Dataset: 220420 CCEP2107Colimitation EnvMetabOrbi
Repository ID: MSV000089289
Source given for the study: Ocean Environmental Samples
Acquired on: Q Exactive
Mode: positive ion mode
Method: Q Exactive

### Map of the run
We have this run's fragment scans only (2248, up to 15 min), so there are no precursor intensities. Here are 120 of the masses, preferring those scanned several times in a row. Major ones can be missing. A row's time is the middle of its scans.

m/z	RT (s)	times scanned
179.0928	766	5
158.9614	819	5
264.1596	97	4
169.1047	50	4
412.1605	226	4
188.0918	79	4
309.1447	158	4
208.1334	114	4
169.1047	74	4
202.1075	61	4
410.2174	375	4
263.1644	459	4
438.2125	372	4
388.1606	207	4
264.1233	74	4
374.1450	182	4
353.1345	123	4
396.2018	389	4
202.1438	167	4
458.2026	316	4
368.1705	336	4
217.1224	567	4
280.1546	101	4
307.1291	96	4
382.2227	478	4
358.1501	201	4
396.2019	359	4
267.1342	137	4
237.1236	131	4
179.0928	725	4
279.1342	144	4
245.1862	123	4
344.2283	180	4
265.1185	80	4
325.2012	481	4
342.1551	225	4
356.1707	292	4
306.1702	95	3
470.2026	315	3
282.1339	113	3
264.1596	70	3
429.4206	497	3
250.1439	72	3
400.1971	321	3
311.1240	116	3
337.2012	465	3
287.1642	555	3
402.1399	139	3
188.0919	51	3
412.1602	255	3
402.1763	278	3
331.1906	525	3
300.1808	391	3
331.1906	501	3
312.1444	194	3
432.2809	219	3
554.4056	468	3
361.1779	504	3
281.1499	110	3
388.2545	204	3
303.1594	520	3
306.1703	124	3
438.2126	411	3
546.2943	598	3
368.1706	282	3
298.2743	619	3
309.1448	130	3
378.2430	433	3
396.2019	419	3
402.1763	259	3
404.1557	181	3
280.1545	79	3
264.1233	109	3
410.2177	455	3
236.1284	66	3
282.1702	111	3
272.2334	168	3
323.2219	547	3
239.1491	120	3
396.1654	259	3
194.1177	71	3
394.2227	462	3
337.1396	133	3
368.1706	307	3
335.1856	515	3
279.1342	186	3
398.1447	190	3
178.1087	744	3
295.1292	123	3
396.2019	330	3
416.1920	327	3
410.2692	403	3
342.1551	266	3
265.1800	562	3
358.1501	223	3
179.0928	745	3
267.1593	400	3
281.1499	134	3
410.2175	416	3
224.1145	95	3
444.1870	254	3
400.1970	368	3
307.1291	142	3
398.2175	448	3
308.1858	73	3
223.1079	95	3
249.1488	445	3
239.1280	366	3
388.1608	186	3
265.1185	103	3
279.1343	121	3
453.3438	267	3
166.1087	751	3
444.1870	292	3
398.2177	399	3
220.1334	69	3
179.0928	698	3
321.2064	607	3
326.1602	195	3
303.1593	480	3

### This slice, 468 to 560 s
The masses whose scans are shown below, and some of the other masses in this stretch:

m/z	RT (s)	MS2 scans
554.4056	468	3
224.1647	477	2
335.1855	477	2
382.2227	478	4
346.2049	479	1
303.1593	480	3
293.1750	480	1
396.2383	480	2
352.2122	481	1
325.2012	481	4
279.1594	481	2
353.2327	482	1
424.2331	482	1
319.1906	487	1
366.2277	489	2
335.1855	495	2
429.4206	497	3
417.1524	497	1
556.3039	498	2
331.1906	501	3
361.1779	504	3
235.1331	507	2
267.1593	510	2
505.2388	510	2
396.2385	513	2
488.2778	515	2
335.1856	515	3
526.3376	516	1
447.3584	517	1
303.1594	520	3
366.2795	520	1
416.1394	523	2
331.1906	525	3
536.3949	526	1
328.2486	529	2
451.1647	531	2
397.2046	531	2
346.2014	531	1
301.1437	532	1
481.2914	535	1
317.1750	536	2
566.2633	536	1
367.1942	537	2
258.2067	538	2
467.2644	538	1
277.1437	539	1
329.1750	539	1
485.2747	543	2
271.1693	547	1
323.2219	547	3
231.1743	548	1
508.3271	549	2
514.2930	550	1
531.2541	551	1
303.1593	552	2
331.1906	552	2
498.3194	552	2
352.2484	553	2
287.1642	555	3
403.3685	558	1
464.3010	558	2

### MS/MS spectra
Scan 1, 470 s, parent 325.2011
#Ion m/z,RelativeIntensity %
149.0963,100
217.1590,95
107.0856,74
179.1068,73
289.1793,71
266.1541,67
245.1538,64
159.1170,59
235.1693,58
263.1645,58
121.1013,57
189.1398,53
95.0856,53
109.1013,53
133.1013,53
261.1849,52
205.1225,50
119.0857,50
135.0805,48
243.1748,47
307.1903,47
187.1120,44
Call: The ion is C18H29O5+. (p = 1.00).
Fragment ions:
- m/z 95.0856 C7H11+
- m/z 107.0856 C8H11+
- m/z 109.1013 C8H13+
- m/z 119.0857 C9H11+
- m/z 121.1013 C9H13+
- m/z 135.0805 C9H11O+
- m/z 149.0963 C10H13O+
- m/z 159.1170 C12H15+
- m/z 179.1068 C11H15O2+
- m/z 205.1225 C13H17O2+
- m/z 217.1590 C15H21O+
- m/z 235.1693 C15H23O2+
- m/z 243.1748 C17H23O+
- m/z 245.1538 C16H21O2+
- m/z 261.1849 C17H25O2+
- m/z 263.1645 C16H23O3+
- m/z 289.1793 C18H25O3+
- m/z 307.1903 C18H27O4+

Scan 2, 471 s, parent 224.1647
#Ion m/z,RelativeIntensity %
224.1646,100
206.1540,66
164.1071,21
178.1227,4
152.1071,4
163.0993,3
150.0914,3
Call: C13H22NO2+; most likely C13H21NO2 as [M+H]+. No structure assigned. (p = 0.86).
Fragment ions:
- m/z 150.0914 C9H12NO+
- m/z 152.1071 C9H14NO+
- m/z 164.1071 C10H14NO+
- m/z 178.1227 C11H16NO+
- m/z 206.1540 C13H20NO+
- m/z 224.1646 C13H22NO2+ precursor

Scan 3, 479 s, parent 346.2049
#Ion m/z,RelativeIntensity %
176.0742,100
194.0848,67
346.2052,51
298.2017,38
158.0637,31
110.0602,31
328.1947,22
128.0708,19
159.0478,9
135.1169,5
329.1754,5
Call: Tentative composition C17H32NO4S+. (p = 0.87).
Fragment ions:
- m/z 110.0602 C6H8NO+
- m/z 128.0708 C6H10NO2+
- m/z 135.1169 C10H15+
- m/z 158.0637 C7H12NOS+
- m/z 159.0478 C7H11O2S+
- m/z 176.0742 C7H14NO2S+
- m/z 194.0848 C7H16NO3S+
- m/z 298.2017 C16H28NO4+
- m/z 328.1947 C17H30NO3S+
- m/z 346.2052 C17H32NO4S+ precursor

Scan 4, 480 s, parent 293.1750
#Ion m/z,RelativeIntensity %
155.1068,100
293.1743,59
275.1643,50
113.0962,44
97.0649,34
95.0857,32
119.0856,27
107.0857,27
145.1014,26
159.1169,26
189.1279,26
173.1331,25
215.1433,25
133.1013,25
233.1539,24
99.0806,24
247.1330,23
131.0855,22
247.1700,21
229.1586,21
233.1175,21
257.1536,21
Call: The ion is C17H25O4+. (p = 1.00).
Fragment ions:
- m/z 95.0857 C7H11+
- m/z 97.0649 C6H9O+
- m/z 99.0806 C6H11O+
- m/z 107.0857 C8H11+
- m/z 113.0962 C7H13O+
- m/z 119.0856 C9H11+
- m/z 131.0855 C10H11+
- m/z 155.1068 C9H15O2+
- m/z 159.1169 C12H15+
- m/z 173.1331 C13H17+
- m/z 189.1279 C13H17O+
- m/z 215.1433 C15H19O+
- m/z 229.1586 C16H21O+
- m/z 233.1175 C14H17O3+
- m/z 233.1539 C15H21O2+
- m/z 247.1330 C15H19O3+
- m/z 247.1700 C16H23O2+
- m/z 257.1536 C17H21O2+
- m/z 275.1643 C17H23O3+
- m/z 293.1743 C17H25O4+ precursor

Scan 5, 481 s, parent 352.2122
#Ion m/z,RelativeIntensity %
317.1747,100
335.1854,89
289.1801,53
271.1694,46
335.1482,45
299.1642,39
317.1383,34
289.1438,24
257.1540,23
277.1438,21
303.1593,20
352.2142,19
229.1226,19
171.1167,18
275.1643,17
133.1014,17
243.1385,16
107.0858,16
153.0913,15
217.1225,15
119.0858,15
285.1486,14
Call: C19H30NO5+; most likely C19H26O5 as [M+NH4]+. No structure assigned. (p = 0.98).
Fragment ions:
- m/z 107.0858 C8H11+
- m/z 119.0858 C9H11+
- m/z 153.0913 C9H13O2+
- m/z 171.1167 C13H15+
- m/z 217.1225 C14H17O2+
- m/z 243.1385 C16H19O2+
- m/z 257.1540 C17H21O2+
- m/z 271.1694 C18H23O2+
- m/z 275.1643 C17H23O3+
- m/z 277.1438 C16H21O4+
- m/z 285.1486 C18H21O3+
- m/z 289.1438 C17H21O4+
- m/z 289.1801 C18H25O3+
- m/z 299.1642 C19H23O3+
- m/z 303.1593 C18H23O4+
- m/z 317.1747 C19H25O4+
- m/z 335.1854 C19H27O5+
- m/z 352.2142 C19H30NO5+ precursor

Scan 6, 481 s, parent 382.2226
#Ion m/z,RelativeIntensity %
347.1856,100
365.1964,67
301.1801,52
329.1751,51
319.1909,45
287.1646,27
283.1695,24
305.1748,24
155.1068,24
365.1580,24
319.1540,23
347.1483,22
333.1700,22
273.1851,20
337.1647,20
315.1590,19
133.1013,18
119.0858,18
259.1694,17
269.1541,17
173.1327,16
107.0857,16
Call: C20H32NO6+; most likely C20H28O6 as [M+NH4]+. No structure assigned. (p = 0.98).
Fragment ions:
- m/z 107.0857 C8H11+
- m/z 119.0858 C9H11+
- m/z 155.1068 C9H15O2+
- m/z 173.1327 C13H17+
- m/z 259.1694 C17H23O2+
- m/z 269.1541 C18H21O2+
- m/z 273.1851 C18H25O2+
- m/z 283.1695 C19H23O2+
- m/z 287.1646 C18H23O3+
- m/z 301.1801 C19H25O3+
- m/z 305.1748 C18H25O4+
- m/z 315.1590 C19H23O4+
- m/z 319.1540 C18H23O5+
- m/z 319.1909 C19H27O4+
- m/z 329.1751 C20H25O4+
- m/z 333.1700 C19H25O5+
- m/z 337.1647 C18H25O6+
- m/z 347.1856 C20H27O5+
- m/z 365.1964 C20H29O6+

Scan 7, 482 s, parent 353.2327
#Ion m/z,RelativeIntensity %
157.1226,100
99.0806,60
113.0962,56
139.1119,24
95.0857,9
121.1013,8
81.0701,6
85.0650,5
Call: The ion is C20H33O5+. (p = 0.96).
Fragment ions:
- m/z 81.0701 C6H9+
- m/z 85.0650 C5H9O+
- m/z 95.0857 C7H11+
- m/z 99.0806 C6H11O+
- m/z 113.0962 C7H13O+
- m/z 121.1013 C9H13+
- m/z 139.1119 C9H15O+
- m/z 157.1226 C9H17O2+

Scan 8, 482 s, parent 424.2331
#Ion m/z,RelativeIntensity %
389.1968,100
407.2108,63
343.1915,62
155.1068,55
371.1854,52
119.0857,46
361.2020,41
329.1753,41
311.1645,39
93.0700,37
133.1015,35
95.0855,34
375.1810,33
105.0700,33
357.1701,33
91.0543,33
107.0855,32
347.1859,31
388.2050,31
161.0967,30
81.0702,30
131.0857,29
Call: The ion is C22H34NO7+. (p = 0.97).
Fragment ions:
- m/z 81.0702 C6H9+
- m/z 91.0543 C7H7+
- m/z 93.0700 C7H9+
- m/z 95.0855 C7H11+
- m/z 105.0700 C8H9+
- m/z 107.0855 C8H11+
- m/z 119.0857 C9H11+
- m/z 131.0857 C10H11+
- m/z 155.1068 C9H15O2+
- m/z 161.0967 C11H13O+
- m/z 311.1645 C20H23O3+
- m/z 329.1753 C20H25O4+
- m/z 343.1915 C21H27O4+
- m/z 347.1859 C20H27O5+
- m/z 357.1701 C21H25O5+
- m/z 361.2020 C21H29O5+
- m/z 371.1854 C22H27O5+
- m/z 375.1810 C21H27O6+
- m/z 389.1968 C22H29O6+

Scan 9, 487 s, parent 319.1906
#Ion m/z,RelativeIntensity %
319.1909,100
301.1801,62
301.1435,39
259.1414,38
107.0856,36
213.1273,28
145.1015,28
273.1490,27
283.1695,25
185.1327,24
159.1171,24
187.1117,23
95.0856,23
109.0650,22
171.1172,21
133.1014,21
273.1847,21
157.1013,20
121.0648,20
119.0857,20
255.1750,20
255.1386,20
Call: Losses from the precursor: H2O to 301.1801, 2 H2O to 283.1695, CH2O2 to 273.1847, C2H6O to 273.1490. Fragments with one fitting formula: 171.1172 C13H15+, 159.1171 C12H15+, 157.1013 C12H13+, 121.0648 C8H9O+, 119.0857 C9H11+, 109.0650 C7H9O+, 107.0856 C8H11+, 95.0856 C7H11+. Formula: undetermined. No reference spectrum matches.

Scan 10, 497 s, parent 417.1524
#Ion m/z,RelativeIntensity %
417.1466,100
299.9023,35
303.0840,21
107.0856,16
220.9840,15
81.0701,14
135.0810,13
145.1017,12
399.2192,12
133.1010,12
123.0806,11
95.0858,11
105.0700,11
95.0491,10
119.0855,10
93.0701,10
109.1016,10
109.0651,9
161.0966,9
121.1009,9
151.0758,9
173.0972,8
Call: Fragments with one fitting formula: 151.0758 C9H11O2+, 135.0810 C9H11O+, 123.0806 C8H11O+, 121.1009 C9H13+, 119.0855 C9H11+, 109.1016 C8H13+, 109.0651 C7H9O+, 107.0856 C8H11+, 105.0700 C8H9+, 95.0858 C7H11+, 95.0491 C6H7O+, 93.0701 C7H9+, 81.0701 C6H9+. Formula: undetermined. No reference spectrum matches.

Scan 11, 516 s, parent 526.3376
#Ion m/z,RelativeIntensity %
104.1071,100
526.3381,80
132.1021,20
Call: The ion is C28H48NO8+. (p = 0.98).
Fragment ions:
- m/z 104.1071 C5H14NO+
- m/z 132.1021 C6H14NO2+
- m/z 526.3381 C28H48NO8+ precursor

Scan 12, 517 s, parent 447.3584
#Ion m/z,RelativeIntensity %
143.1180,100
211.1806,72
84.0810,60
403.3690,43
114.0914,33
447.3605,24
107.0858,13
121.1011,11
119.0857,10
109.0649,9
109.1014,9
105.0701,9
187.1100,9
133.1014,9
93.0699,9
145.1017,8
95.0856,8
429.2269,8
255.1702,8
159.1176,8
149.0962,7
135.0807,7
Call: C27H47N2O3+; most likely C27H46N2O3 as [M+H]+. No structure assigned. (p = 0.92).
Fragment ions:
- m/z 84.0810 C5H10N+
- m/z 93.0699 C7H9+
- m/z 95.0856 C7H11+
- m/z 105.0701 C8H9+
- m/z 107.0858 C8H11+
- m/z 109.0649 C7H9O+
- m/z 109.1014 C8H13+
- m/z 114.0914 C6H12NO+
- m/z 119.0857 C9H11+
- m/z 121.1011 C9H13+
- m/z 135.0807 C9H11O+
- m/z 143.1180 C7H15N2O+
- m/z 149.0962 C10H13O+
- m/z 159.1176 C12H15+
- m/z 211.1806 C12H23N2O+
- m/z 255.1702 C13H23N2O3+
- m/z 403.3690 C26H47N2O+
- m/z 447.3605 C27H47N2O3+ precursor

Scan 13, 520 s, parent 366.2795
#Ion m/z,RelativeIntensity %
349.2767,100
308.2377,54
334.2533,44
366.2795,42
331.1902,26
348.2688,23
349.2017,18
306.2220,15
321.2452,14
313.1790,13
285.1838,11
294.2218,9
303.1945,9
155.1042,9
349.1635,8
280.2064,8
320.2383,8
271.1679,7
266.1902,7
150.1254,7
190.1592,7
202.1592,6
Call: C25H36NO+; most likely C25H35NO as [M+H]+. No structure assigned. (p = 0.90).
Possible structures for C25H35NO [M+H]+ (probability):
- CC1=C2CC34CCC(C)C2(CC1)C3(C)CC#CCC1CCCC12C[N+]2([O-])C4 (in silico), p=0.13
- something else, p=0.87
Fragment ions:
- m/z 190.1592 C13H20N+
- m/z 202.1592 C14H20N+
- m/z 266.1902 C19H24N+
- m/z 280.2064 C20H26N+
- m/z 294.2218 C21H28N+
- m/z 306.2220 C22H28N+
- m/z 308.2377 C22H30N+
- m/z 320.2383 C23H30N+
- m/z 321.2452 C23H31N+•
- m/z 334.2533 C24H32N+
- m/z 348.2688 C25H34N+
- m/z 349.2767 C25H35N+•
- m/z 366.2795 C25H36NO+ precursor

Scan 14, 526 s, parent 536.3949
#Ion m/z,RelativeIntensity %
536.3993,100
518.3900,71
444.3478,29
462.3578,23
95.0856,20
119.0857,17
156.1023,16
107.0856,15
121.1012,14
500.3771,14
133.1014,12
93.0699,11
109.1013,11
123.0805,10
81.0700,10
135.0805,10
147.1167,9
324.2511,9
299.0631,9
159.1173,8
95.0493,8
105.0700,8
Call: Fragments with one fitting formula: 159.1173 C12H15+, 156.1023 C8H14NO2+, 147.1167 C11H15+, 135.0805 C9H11O+, 123.0805 C8H11O+, 121.1012 C9H13+, 119.0857 C9H11+, 109.1013 C8H13+, 107.0856 C8H11+, 105.0700 C8H9+, 95.0856 C7H11+, 95.0493 C6H7O+, 93.0699 C7H9+, 81.0700 C6H9+. Formula: undetermined. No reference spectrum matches.

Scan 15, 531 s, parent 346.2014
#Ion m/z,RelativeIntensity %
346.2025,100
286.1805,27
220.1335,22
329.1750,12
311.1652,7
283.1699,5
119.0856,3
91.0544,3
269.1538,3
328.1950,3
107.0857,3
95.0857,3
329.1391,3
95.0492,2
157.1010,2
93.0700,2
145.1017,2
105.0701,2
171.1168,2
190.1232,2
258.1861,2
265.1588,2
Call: The ion is C20H28NO4+. (p = 1.00).
Fragment ions:
- m/z 91.0544 C7H7+
- m/z 93.0700 C7H9+
- m/z 95.0492 C6H7O+
- m/z 95.0857 C7H11+
- m/z 105.0701 C8H9+
- m/z 107.0857 C8H11+
- m/z 119.0856 C9H11+
- m/z 157.1010 C12H13+
- m/z 171.1168 C13H15+
- m/z 190.1232 C12H16NO+
- m/z 220.1335 C13H18NO2+
- m/z 258.1861 C17H24NO+
- m/z 265.1588 C19H21O+
- m/z 269.1538 C18H21O2+
- m/z 283.1699 C19H23O2+
- m/z 286.1805 C18H24NO2+
- m/z 311.1652 C20H23O3+
- m/z 329.1750 C20H25O4+
- m/z 346.2025 C20H28NO4+ precursor

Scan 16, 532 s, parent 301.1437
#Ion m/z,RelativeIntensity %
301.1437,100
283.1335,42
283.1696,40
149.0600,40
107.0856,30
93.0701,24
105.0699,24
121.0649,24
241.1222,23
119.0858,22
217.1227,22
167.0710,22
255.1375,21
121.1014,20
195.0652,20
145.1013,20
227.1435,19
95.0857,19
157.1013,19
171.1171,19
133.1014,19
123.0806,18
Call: The ion is C18H21O4+. (p = 0.95).
Possible structures (probability):
- Laurycolactone A, CC1=CC(=O)C2(C)C1CC(=O)C1(C)C3C(=O)OC(C3C)C(O)C21 as [M+H-H2O]+, p=0.06
- CC12CCC3C4=C(CCC3C1CCC2=O)C(=O)C1OC1C4=O as [M+H]+, p=0.05
- something else, p=0.89
Fragment ions:
- m/z 93.0701 C7H9+
- m/z 95.0857 C7H11+
- m/z 105.0699 C8H9+
- m/z 107.0856 C8H11+
- m/z 119.0858 C9H11+
- m/z 121.0649 C8H9O+
- m/z 121.1014 C9H13+
- m/z 123.0806 C8H11O+
- m/z 149.0600 C9H9O2+
- m/z 157.1013 C12H13+
- m/z 167.0710 C9H11O3+
- m/z 171.1171 C13H15+
- m/z 195.0652 C10H11O4+
- m/z 217.1227 C14H17O2+
- m/z 227.1435 C16H19O+
- m/z 241.1222 C16H17O2+
- m/z 255.1375 C17H19O2+
- m/z 283.1335 C18H19O3+
- m/z 301.1437 C18H21O4+ precursor

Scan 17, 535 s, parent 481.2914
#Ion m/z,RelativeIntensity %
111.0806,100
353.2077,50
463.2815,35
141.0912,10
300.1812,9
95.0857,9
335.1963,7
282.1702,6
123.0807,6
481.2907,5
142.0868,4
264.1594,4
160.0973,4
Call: The ion is C25H41N2O7+. (p = 0.97).
Fragment ions:
- m/z 95.0857 C7H11+
- m/z 111.0806 C7H11O+
- m/z 123.0807 C8H11O+
- m/z 141.0912 C8H13O2+
- m/z 142.0868 C7H12NO2+
- m/z 160.0973 C7H14NO3+
- m/z 264.1594 C15H22NO3+
- m/z 282.1702 C15H24NO4+
- m/z 300.1812 C15H26NO5+
- m/z 335.1963 C18H27N2O4+
- m/z 353.2077 C18H29N2O5+
- m/z 463.2815 C25H39N2O6+
- m/z 481.2907 C25H41N2O7+ precursor

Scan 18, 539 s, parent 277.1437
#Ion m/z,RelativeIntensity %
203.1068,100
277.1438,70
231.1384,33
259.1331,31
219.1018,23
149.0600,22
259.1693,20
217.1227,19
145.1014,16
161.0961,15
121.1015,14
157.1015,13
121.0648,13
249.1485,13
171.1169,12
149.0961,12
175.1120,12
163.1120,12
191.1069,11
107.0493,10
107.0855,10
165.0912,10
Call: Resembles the [M+H-H2O]+ spectrum of artemisinin (CC1CCC2C(C)C(=O)OC3OC4(C)CCC1C32OO4, m/z 265.1434); the precursor differs by +C. That gives C16H21O4+. Treat the relationship as a lead only.
Fragment ions:
- m/z 107.0493 C7H7O+
- m/z 107.0855 C8H11+
- m/z 121.0648 C8H9O+
- m/z 121.1015 C9H13+
- m/z 149.0961 C10H13O+
- m/z 157.1015 C12H13+
- m/z 161.0961 C11H13O+
- m/z 163.1120 C11H15O+
- m/z 165.0912 C10H13O2+
- m/z 171.1169 C13H15+
- m/z 175.1120 C12H15O+
- m/z 191.1069 C12H15O2+
- m/z 203.1068 C13H15O2+
- m/z 217.1227 C14H17O2+
- m/z 219.1018 C13H15O3+
- m/z 231.1384 C15H19O2+
- m/z 249.1485 C15H21O3+
- m/z 259.1331 C16H19O3+
- m/z 277.1438 C16H21O4+ precursor

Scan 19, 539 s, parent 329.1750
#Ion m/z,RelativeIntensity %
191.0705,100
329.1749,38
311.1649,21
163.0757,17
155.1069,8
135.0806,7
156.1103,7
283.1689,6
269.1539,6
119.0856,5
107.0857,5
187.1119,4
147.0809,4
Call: The ion is C20H25O4+. (p = 1.00).
Fragment ions:
- m/z 107.0857 C8H11+
- m/z 119.0856 C9H11+
- m/z 135.0806 C9H11O+
- m/z 147.0809 C10H11O+
- m/z 155.1069 C9H15O2+
- m/z 163.0757 C10H11O2+
- m/z 187.1119 C13H15O+
- m/z 191.0705 C11H11O3+
- m/z 269.1539 C18H21O2+
- m/z 283.1689 C19H23O2+
- m/z 311.1649 C20H23O3+
- m/z 329.1749 C20H25O4+ precursor

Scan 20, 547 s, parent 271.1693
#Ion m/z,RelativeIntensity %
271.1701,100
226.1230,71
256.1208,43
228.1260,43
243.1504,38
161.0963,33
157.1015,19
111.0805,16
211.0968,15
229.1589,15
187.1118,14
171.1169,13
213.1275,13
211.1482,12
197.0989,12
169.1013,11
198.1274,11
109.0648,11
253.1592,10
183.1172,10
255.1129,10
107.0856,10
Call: The ion is C18H23O2+.

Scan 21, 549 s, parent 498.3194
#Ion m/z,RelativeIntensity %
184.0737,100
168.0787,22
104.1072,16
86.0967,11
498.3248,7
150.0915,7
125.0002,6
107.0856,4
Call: C23H49NO8P+; most likely C23H48NO8P as [M+H]+. No structure assigned. (p = 0.94). Likely class: Glycerophospholipids.
Fragment ions:
- m/z 86.0967 C5H12N+
- m/z 104.1072 C5H14NO+
- m/z 107.0856 C8H11+
- m/z 125.0002 C2H6O4P+
- m/z 150.0915 C9H12NO+
- m/z 168.0787 C5H15NO3P+
- m/z 184.0737 C5H15NO4P+
- m/z 498.3248 C23H49NO8P+ precursor

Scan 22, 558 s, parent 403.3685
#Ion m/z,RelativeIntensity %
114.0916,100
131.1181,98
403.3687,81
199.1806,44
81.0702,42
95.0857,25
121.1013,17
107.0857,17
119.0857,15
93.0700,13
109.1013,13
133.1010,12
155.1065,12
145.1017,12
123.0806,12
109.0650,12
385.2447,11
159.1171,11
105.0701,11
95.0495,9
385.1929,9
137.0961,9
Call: C26H47N2O+; most likely C26H46N2O as [M+H]+. No structure assigned. (p = 0.93). Likely class: Prenol lipids.
Possible structures for C26H46N2O [M+H]+ (probability):
- CC(=O)NCCCCN(CC=C(C)C)CC=C(C)CCC=C(C)CCC=C(C)C (in silico), p=0.16
- something else, p=0.84
Fragment ions:
- m/z 81.0702 C6H9+
- m/z 93.0700 C7H9+
- m/z 95.0495 C6H7O+
- m/z 95.0857 C7H11+
- m/z 105.0701 C8H9+
- m/z 107.0857 C8H11+
- m/z 109.0650 C7H9O+
- m/z 109.1013 C8H13+
- m/z 114.0916 C6H12NO+
- m/z 119.0857 C9H11+
- m/z 121.1013 C9H13+
- m/z 123.0806 C8H11O+
- m/z 131.1181 C6H15N2O+
- m/z 137.0961 C9H13O+
- m/z 159.1171 C12H15+
- m/z 199.1806 C11H23N2O+
- m/z 403.3687 C26H47N2O+ precursor

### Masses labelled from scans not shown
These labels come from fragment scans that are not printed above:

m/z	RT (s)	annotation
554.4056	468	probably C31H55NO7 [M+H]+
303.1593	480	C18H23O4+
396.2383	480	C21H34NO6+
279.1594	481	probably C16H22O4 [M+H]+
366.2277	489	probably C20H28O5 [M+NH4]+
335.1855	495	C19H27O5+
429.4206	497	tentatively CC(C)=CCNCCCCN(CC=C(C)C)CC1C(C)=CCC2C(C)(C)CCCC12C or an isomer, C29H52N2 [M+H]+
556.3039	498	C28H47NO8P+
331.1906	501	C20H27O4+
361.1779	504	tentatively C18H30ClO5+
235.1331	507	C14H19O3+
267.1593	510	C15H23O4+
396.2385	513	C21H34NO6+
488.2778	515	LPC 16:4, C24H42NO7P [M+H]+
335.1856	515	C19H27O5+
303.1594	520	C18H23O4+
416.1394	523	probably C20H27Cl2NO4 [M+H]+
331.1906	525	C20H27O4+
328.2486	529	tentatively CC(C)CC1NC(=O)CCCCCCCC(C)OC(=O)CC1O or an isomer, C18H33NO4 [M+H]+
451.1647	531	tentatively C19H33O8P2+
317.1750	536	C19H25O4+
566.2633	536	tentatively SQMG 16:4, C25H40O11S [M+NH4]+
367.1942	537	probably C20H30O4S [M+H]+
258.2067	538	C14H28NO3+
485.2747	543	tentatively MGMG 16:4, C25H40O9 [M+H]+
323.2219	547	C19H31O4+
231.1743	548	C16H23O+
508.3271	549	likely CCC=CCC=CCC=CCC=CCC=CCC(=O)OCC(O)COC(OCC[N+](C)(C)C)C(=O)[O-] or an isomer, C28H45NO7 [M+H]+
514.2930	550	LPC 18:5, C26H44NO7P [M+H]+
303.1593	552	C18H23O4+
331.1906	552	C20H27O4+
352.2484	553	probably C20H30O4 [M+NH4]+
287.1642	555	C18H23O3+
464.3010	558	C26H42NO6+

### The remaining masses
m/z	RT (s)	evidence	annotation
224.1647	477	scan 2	probably C13H21NO2 [M+H]+
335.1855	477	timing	probably [M+H]+ of the molecule that gives 352.2122 (C19H26O5)
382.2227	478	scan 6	probably C20H28O6 [M+NH4]+
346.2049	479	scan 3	tentatively C17H32NO4S+
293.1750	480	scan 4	C17H25O4+
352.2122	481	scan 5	probably C19H26O5 [M+NH4]+
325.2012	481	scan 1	C18H29O5+
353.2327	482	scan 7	C20H33O5+
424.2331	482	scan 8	C22H34NO7+
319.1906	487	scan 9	unknown
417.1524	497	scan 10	unknown
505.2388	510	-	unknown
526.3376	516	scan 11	C28H48NO8+
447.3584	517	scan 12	probably C27H46N2O3 [M+H]+
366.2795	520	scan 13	probably C25H35NO [M+H]+
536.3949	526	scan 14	unknown
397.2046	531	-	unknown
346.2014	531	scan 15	C20H28NO4+
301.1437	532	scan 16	C18H21O4+
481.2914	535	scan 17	C25H41N2O7+
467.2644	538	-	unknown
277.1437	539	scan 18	C16H21O4+
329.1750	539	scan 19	C20H25O4+
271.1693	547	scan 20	probably C18H23O2+
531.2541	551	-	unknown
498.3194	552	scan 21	probably C23H48NO8P [M+H]+
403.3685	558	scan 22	probably C26H46N2O [M+H]+

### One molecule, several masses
- At 481 s, 2 masses probably come from one molecule, C19H26O5: 352.2122 [M+NH4]+ and 335.1855 [M+H]+.